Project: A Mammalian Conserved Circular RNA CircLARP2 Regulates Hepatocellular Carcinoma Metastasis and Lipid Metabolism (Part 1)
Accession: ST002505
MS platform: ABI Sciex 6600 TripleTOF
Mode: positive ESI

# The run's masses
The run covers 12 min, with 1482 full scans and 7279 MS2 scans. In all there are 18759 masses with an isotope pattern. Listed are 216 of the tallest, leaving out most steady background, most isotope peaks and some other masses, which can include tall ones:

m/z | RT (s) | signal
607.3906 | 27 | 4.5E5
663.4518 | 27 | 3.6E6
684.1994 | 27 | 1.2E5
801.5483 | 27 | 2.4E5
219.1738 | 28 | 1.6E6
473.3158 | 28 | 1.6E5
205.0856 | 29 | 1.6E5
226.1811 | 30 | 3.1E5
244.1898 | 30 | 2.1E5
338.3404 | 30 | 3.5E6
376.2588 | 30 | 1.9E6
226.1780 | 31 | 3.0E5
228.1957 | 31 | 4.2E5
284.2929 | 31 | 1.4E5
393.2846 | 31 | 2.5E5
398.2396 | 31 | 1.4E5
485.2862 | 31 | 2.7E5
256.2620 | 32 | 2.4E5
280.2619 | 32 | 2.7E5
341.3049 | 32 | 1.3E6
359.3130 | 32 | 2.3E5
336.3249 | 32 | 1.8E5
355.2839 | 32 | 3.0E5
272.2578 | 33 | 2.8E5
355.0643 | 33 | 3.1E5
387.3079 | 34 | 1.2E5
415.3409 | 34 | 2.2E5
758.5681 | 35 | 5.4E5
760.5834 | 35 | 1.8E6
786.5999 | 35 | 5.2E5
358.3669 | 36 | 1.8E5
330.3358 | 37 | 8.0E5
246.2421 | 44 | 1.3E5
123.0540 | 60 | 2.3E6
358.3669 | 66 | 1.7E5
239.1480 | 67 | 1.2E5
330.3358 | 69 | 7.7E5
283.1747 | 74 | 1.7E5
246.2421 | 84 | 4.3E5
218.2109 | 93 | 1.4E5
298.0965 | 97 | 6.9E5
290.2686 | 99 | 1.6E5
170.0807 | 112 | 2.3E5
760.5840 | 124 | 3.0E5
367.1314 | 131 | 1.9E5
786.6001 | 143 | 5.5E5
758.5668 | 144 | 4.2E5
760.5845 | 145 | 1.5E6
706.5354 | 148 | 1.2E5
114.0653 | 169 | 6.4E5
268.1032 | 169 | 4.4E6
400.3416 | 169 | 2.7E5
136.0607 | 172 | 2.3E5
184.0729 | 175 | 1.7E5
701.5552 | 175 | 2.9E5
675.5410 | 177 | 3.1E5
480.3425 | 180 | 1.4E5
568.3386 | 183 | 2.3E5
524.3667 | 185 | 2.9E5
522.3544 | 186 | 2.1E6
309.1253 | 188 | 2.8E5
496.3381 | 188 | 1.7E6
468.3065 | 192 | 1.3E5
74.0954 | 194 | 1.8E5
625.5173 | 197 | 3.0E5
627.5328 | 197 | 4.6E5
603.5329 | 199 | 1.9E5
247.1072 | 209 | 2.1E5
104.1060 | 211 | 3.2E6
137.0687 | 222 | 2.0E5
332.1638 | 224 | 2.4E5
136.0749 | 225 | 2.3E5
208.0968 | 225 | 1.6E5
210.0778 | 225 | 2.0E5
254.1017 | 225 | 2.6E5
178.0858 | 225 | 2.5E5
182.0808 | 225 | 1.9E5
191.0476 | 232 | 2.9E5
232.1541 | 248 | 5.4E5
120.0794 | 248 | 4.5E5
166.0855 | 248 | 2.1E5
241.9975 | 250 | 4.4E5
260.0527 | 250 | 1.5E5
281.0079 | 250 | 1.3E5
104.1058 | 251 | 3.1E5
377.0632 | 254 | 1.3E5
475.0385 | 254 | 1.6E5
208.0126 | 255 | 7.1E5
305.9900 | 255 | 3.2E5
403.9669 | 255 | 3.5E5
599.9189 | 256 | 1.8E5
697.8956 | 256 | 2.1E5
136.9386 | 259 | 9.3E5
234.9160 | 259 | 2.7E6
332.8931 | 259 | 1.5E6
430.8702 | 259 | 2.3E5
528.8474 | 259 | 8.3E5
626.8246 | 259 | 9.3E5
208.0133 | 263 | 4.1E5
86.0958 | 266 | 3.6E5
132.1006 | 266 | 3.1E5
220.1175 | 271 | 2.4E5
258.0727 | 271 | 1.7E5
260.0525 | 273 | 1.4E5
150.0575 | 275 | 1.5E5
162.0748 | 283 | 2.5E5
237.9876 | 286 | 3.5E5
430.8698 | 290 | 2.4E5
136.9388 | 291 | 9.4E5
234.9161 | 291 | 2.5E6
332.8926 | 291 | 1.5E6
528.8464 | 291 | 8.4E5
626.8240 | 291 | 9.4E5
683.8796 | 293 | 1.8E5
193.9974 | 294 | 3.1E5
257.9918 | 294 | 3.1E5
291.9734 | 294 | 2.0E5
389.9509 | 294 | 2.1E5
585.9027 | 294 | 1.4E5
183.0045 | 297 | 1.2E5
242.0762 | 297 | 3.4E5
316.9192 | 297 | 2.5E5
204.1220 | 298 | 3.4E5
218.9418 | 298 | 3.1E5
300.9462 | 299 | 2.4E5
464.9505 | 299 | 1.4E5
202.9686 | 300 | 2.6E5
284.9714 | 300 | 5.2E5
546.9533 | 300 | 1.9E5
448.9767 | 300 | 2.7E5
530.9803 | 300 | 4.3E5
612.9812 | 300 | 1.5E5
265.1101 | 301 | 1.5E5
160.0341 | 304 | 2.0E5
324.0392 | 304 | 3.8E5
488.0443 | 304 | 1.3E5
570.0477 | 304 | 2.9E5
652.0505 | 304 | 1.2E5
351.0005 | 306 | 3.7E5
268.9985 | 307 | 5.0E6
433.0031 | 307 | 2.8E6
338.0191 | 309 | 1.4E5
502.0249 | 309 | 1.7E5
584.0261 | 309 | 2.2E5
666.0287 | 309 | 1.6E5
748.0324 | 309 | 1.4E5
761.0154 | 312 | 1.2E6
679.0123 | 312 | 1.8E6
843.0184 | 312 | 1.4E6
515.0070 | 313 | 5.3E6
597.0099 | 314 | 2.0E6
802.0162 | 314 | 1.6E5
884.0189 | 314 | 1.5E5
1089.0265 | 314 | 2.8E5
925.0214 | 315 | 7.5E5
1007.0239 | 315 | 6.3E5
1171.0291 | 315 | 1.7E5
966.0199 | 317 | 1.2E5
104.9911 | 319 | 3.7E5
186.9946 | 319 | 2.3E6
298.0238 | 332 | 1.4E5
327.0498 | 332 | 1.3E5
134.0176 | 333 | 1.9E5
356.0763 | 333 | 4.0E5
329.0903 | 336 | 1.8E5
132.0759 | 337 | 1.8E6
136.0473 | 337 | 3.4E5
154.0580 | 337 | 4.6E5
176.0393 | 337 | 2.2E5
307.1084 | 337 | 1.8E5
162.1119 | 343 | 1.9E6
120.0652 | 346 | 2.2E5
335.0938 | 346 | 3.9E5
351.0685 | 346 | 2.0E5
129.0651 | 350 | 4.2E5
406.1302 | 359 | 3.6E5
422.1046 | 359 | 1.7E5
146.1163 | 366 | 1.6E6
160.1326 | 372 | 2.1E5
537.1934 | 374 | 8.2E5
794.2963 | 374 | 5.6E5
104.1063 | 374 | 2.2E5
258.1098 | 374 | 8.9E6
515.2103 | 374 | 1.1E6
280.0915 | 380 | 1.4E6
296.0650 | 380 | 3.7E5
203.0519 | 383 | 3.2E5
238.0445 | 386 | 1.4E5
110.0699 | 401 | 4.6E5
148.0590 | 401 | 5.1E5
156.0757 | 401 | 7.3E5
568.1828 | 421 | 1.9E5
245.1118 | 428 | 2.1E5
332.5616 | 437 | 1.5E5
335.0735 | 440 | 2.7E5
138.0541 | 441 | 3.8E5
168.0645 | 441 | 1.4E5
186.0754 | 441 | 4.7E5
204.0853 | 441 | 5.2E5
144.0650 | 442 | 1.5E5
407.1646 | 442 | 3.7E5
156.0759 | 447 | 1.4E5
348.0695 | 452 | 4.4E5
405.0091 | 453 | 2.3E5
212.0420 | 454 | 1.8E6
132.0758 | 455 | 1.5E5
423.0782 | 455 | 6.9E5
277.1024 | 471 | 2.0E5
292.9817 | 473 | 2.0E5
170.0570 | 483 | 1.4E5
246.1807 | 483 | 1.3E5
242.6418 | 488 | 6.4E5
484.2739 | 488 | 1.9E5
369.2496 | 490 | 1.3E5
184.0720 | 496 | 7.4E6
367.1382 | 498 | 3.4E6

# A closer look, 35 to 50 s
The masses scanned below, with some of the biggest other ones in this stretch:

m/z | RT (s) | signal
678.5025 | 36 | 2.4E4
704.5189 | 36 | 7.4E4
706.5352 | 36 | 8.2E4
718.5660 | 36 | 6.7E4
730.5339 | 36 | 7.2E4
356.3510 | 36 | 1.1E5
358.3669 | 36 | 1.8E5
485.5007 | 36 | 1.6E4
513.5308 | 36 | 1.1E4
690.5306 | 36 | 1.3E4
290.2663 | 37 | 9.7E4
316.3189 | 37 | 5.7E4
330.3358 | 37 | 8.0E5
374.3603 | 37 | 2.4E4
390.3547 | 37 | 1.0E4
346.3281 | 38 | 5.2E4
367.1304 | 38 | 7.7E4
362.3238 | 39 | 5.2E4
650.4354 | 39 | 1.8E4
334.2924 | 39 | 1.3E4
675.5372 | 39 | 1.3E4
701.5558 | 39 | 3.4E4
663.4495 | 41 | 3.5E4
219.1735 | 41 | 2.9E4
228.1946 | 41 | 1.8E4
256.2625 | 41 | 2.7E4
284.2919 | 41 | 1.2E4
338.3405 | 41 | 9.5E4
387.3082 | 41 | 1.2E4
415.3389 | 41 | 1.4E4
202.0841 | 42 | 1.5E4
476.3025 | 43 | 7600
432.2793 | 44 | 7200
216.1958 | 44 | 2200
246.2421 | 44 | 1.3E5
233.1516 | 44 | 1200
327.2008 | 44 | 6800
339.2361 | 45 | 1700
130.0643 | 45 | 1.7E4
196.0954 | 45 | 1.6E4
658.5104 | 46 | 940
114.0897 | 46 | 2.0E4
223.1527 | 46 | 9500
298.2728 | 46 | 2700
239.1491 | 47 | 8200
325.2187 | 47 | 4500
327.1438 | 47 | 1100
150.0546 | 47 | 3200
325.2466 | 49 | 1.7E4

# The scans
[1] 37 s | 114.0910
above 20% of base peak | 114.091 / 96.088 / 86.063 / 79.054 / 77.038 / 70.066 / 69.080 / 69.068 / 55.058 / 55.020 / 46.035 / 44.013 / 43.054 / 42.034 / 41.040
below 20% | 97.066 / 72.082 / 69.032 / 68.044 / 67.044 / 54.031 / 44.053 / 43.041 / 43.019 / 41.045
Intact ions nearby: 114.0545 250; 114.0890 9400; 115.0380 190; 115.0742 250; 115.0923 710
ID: Mass differences fit H2O + NH3 to 79.054, C2H7N to 69.032. [M+H]+ of C6H11NO, probably Caprolactam, OC1=NCCCCC1.
Structure candidates for C6H11NO [M+H]+, most likely first: Caprolactam, OC1=NCCCCC1: 88%; Cyclohexanone oxime, ON=C1CCCCC1: 3%; something else: 9%

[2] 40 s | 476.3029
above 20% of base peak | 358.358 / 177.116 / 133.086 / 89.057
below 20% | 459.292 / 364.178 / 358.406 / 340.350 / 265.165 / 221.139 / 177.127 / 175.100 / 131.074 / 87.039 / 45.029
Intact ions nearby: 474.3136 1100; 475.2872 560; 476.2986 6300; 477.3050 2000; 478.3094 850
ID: Best ion formula, uncertain: C20H46NO11+. Some main peaks are unassigned, so the spectrum may be mixed.

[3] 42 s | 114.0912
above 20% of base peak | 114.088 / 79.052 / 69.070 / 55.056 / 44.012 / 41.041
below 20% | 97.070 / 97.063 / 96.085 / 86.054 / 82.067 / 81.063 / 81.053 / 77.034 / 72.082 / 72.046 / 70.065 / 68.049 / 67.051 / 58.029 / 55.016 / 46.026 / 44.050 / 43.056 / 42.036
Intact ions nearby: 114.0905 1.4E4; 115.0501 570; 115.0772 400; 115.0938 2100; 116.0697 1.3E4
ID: Mass differences fit CH3NO to 69.070, C2H6O to 68.049, C4H8 to 58.029. The ion is C6H12NO+. This scan alone may not settle the call.

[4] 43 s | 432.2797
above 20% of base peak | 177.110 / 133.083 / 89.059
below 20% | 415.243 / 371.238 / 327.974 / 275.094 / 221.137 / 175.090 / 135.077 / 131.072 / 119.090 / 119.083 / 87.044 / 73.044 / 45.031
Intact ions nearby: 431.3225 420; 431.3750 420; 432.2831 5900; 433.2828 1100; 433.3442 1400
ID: [M+NH4]+ of C18H38O10, probably Nonaethylene glycol, OCCOCCOCCOCCOCCOCCOCCOCCOCCO. This scan alone may not settle the call.
Structure candidates for C18H38O10 [M+NH4]+, most likely first: Nonaethylene glycol, OCCOCCOCCOCCOCCOCCOCCOCCOCCO: 75%; something else: 25%

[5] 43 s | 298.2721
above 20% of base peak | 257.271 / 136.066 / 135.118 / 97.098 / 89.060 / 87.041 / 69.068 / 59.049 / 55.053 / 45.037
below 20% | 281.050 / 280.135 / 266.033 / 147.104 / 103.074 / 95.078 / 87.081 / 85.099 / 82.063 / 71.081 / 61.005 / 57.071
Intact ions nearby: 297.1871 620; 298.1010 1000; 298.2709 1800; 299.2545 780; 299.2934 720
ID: The ion is C18H36NO2+. This scan alone may not settle the call. Some main peaks are unassigned, so the spectrum may be mixed. The spectrum may be mixed.

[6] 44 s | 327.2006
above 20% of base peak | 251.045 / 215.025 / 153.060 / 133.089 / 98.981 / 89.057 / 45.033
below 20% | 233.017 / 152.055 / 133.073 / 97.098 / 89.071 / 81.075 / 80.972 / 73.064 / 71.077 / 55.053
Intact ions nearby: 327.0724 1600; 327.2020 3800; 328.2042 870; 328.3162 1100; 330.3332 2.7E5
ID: Best ion formula, uncertain: C14H31O8+. Some main peaks are unassigned, so the spectrum may be mixed.

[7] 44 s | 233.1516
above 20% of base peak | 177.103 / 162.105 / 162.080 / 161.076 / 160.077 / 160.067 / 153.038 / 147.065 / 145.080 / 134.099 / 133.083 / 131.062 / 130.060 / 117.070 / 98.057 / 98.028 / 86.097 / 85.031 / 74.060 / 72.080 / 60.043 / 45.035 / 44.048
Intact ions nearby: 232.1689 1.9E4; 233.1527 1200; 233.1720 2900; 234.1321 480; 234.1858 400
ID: Small ions: 86.097 C5H12N+, 74.060 C3H8NO+, 72.080 C4H10N+. Commonly read as 86.097 (leucine or isoleucine immonium), though other structures fit. No formula scored well. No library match. The spectrum may be mixed.

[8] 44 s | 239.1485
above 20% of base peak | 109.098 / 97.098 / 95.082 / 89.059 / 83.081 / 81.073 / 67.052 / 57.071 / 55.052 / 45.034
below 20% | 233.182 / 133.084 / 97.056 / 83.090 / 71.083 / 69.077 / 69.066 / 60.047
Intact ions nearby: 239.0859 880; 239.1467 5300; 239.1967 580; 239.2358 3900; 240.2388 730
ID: The ion is C10H23O6+. This scan alone may not settle the call. Some main peaks are unassigned, so the spectrum may be mixed. The spectrum may be mixed.

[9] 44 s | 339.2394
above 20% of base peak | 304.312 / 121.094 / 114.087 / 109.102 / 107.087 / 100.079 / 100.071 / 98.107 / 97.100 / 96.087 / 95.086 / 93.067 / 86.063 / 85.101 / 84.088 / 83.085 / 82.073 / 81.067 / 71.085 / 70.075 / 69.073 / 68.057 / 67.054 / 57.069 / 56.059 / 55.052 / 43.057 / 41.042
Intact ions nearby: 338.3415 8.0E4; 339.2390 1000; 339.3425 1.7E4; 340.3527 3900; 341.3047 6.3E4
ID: Small ions: 97.100 C7H13+, 95.086 C7H11+, 85.101 C6H13+, 83.085 C6H11+, 57.069 C4H9+. No formula scored well. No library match. The spectrum may be mixed.

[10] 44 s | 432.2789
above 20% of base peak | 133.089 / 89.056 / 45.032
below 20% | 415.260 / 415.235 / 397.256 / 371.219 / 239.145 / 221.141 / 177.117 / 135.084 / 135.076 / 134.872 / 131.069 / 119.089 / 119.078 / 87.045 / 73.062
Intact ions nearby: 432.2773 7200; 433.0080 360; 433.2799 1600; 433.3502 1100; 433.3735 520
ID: The ion is C18H42NO10+. Class: Organooxygen compounds. This scan alone may not settle the call.

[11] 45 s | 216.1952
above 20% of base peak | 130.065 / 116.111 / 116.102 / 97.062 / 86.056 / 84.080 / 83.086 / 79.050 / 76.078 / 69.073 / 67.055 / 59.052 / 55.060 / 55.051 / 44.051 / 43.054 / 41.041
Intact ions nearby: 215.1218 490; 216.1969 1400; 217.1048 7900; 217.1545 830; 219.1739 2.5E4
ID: Best ion formula, uncertain: C12H26NO2+. Some main peaks are unassigned, so the spectrum may be mixed.

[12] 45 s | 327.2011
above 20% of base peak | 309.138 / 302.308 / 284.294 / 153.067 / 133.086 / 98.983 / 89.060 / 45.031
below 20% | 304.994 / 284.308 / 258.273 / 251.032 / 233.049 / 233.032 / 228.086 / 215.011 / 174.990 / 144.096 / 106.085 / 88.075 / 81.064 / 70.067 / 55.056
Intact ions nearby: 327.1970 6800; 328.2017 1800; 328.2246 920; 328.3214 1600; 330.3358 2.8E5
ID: Small ions: 106.085 C4H12NO2+, 89.060 C4H9O2+, 88.075 C4H10NO+. Commonly read as 89.060 (polyethylene glycol unit), though other structures fit. No formula scored well. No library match.

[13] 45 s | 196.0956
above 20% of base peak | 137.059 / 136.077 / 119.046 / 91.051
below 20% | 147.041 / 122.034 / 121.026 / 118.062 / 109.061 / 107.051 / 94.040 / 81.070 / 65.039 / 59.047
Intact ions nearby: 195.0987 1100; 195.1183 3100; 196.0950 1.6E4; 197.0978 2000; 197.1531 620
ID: [M+H]+, C10H13NO3, COC(=O)C(N)Cc1ccc(O)cc1, Tyrosine methyl ester [level 2]

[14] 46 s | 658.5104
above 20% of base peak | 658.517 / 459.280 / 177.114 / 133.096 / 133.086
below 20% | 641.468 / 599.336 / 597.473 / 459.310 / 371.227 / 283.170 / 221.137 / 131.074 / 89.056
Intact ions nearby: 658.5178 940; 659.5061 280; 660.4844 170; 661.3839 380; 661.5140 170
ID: The ion is C33H72NO11+.

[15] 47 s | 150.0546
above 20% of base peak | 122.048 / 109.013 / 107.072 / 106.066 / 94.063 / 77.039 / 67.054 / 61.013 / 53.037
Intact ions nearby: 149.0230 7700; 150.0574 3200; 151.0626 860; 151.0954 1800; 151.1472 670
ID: The ion is C8H8NO2+.

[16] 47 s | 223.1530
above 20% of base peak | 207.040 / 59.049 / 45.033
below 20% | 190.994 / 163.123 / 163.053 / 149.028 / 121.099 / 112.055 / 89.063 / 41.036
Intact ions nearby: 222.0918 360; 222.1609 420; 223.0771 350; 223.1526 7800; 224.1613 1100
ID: Ion C10H23O5+, likely [M+H]+ of C10H22O5; structure open. Class: Organooxygen compounds.
Structure candidates for C10H22O5 [M+H]+, most likely first: Tetraglyme, COCCOCCOCCOCCOC: 26%; COCCOCCCOCCOCCO (in silico): 5%; CC(O)COC(C)COCCOCCO (in silico): 3%; something else: 66%

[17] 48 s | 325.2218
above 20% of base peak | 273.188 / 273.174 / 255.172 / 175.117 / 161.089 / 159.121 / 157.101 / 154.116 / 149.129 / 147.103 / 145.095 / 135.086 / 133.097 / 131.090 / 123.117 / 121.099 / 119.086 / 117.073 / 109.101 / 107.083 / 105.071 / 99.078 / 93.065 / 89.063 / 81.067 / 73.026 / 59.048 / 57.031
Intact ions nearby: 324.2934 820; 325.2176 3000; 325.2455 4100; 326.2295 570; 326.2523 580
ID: Small ions: 123.117 C9H15+, 119.086 C9H11+, 59.048 C3H7O+. No formula scored well. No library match.

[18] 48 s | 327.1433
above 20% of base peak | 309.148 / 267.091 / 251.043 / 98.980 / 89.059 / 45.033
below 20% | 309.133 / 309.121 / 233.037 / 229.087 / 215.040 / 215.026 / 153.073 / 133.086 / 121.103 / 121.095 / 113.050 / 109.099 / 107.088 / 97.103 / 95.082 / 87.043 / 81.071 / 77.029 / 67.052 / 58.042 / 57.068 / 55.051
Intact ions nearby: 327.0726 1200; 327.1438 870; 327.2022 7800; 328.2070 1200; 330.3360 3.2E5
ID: Best ion formula, uncertain: C14H24NaO7+. This spectrum alone may not be enough to confirm it. The spectrum may be mixed.

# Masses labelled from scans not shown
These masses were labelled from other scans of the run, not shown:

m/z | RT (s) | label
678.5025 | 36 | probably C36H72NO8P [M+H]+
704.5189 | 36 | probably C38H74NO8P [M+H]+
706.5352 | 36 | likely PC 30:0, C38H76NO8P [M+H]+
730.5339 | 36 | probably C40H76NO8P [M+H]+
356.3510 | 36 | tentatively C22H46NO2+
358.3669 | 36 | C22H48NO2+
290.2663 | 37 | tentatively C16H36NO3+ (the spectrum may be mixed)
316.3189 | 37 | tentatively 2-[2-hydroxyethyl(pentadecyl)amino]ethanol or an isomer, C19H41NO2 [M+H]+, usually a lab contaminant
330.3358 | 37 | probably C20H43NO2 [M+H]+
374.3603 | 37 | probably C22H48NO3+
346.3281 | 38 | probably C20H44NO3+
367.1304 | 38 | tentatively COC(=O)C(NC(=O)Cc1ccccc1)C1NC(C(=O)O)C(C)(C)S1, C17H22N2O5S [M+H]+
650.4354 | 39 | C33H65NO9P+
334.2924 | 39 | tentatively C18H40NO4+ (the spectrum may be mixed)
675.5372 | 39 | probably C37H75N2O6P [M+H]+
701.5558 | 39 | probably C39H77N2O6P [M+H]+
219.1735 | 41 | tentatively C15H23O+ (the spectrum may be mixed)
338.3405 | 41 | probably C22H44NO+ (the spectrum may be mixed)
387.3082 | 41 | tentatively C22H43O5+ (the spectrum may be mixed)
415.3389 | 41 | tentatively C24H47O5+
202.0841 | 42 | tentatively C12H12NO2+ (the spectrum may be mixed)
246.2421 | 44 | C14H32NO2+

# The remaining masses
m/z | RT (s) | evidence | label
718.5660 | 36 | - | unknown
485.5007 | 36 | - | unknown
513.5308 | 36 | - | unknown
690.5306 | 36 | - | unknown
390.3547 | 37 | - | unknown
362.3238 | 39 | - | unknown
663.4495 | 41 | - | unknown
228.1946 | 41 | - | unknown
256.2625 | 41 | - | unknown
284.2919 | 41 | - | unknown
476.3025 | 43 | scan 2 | tentatively C20H46NO11+ (the spectrum may be mixed)
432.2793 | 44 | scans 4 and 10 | likely Nonaethylene glycol, C18H38O10 [M+NH4]+, usually a lab contaminant
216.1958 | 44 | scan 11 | tentatively C12H26NO2+ (the spectrum may be mixed)
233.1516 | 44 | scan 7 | unknown
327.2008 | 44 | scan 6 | tentatively C14H31O8+ (the spectrum may be mixed)
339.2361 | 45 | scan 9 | unknown
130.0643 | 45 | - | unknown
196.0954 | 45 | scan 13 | putatively Tyrosine methyl ester, C10H13NO3 [M+H]+
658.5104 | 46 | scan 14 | C33H72NO11+
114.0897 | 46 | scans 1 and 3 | likely Caprolactam, C6H11NO [M+H]+, usually a lab contaminant
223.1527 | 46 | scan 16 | probably C10H22O5 [M+H]+
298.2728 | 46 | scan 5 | probably C18H36NO2+ (the spectrum may be mixed)
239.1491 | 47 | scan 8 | probably C10H23O6+ (the spectrum may be mixed)
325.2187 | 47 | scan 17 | unknown
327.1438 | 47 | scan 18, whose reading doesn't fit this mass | unknown
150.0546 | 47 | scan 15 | C8H8NO2+
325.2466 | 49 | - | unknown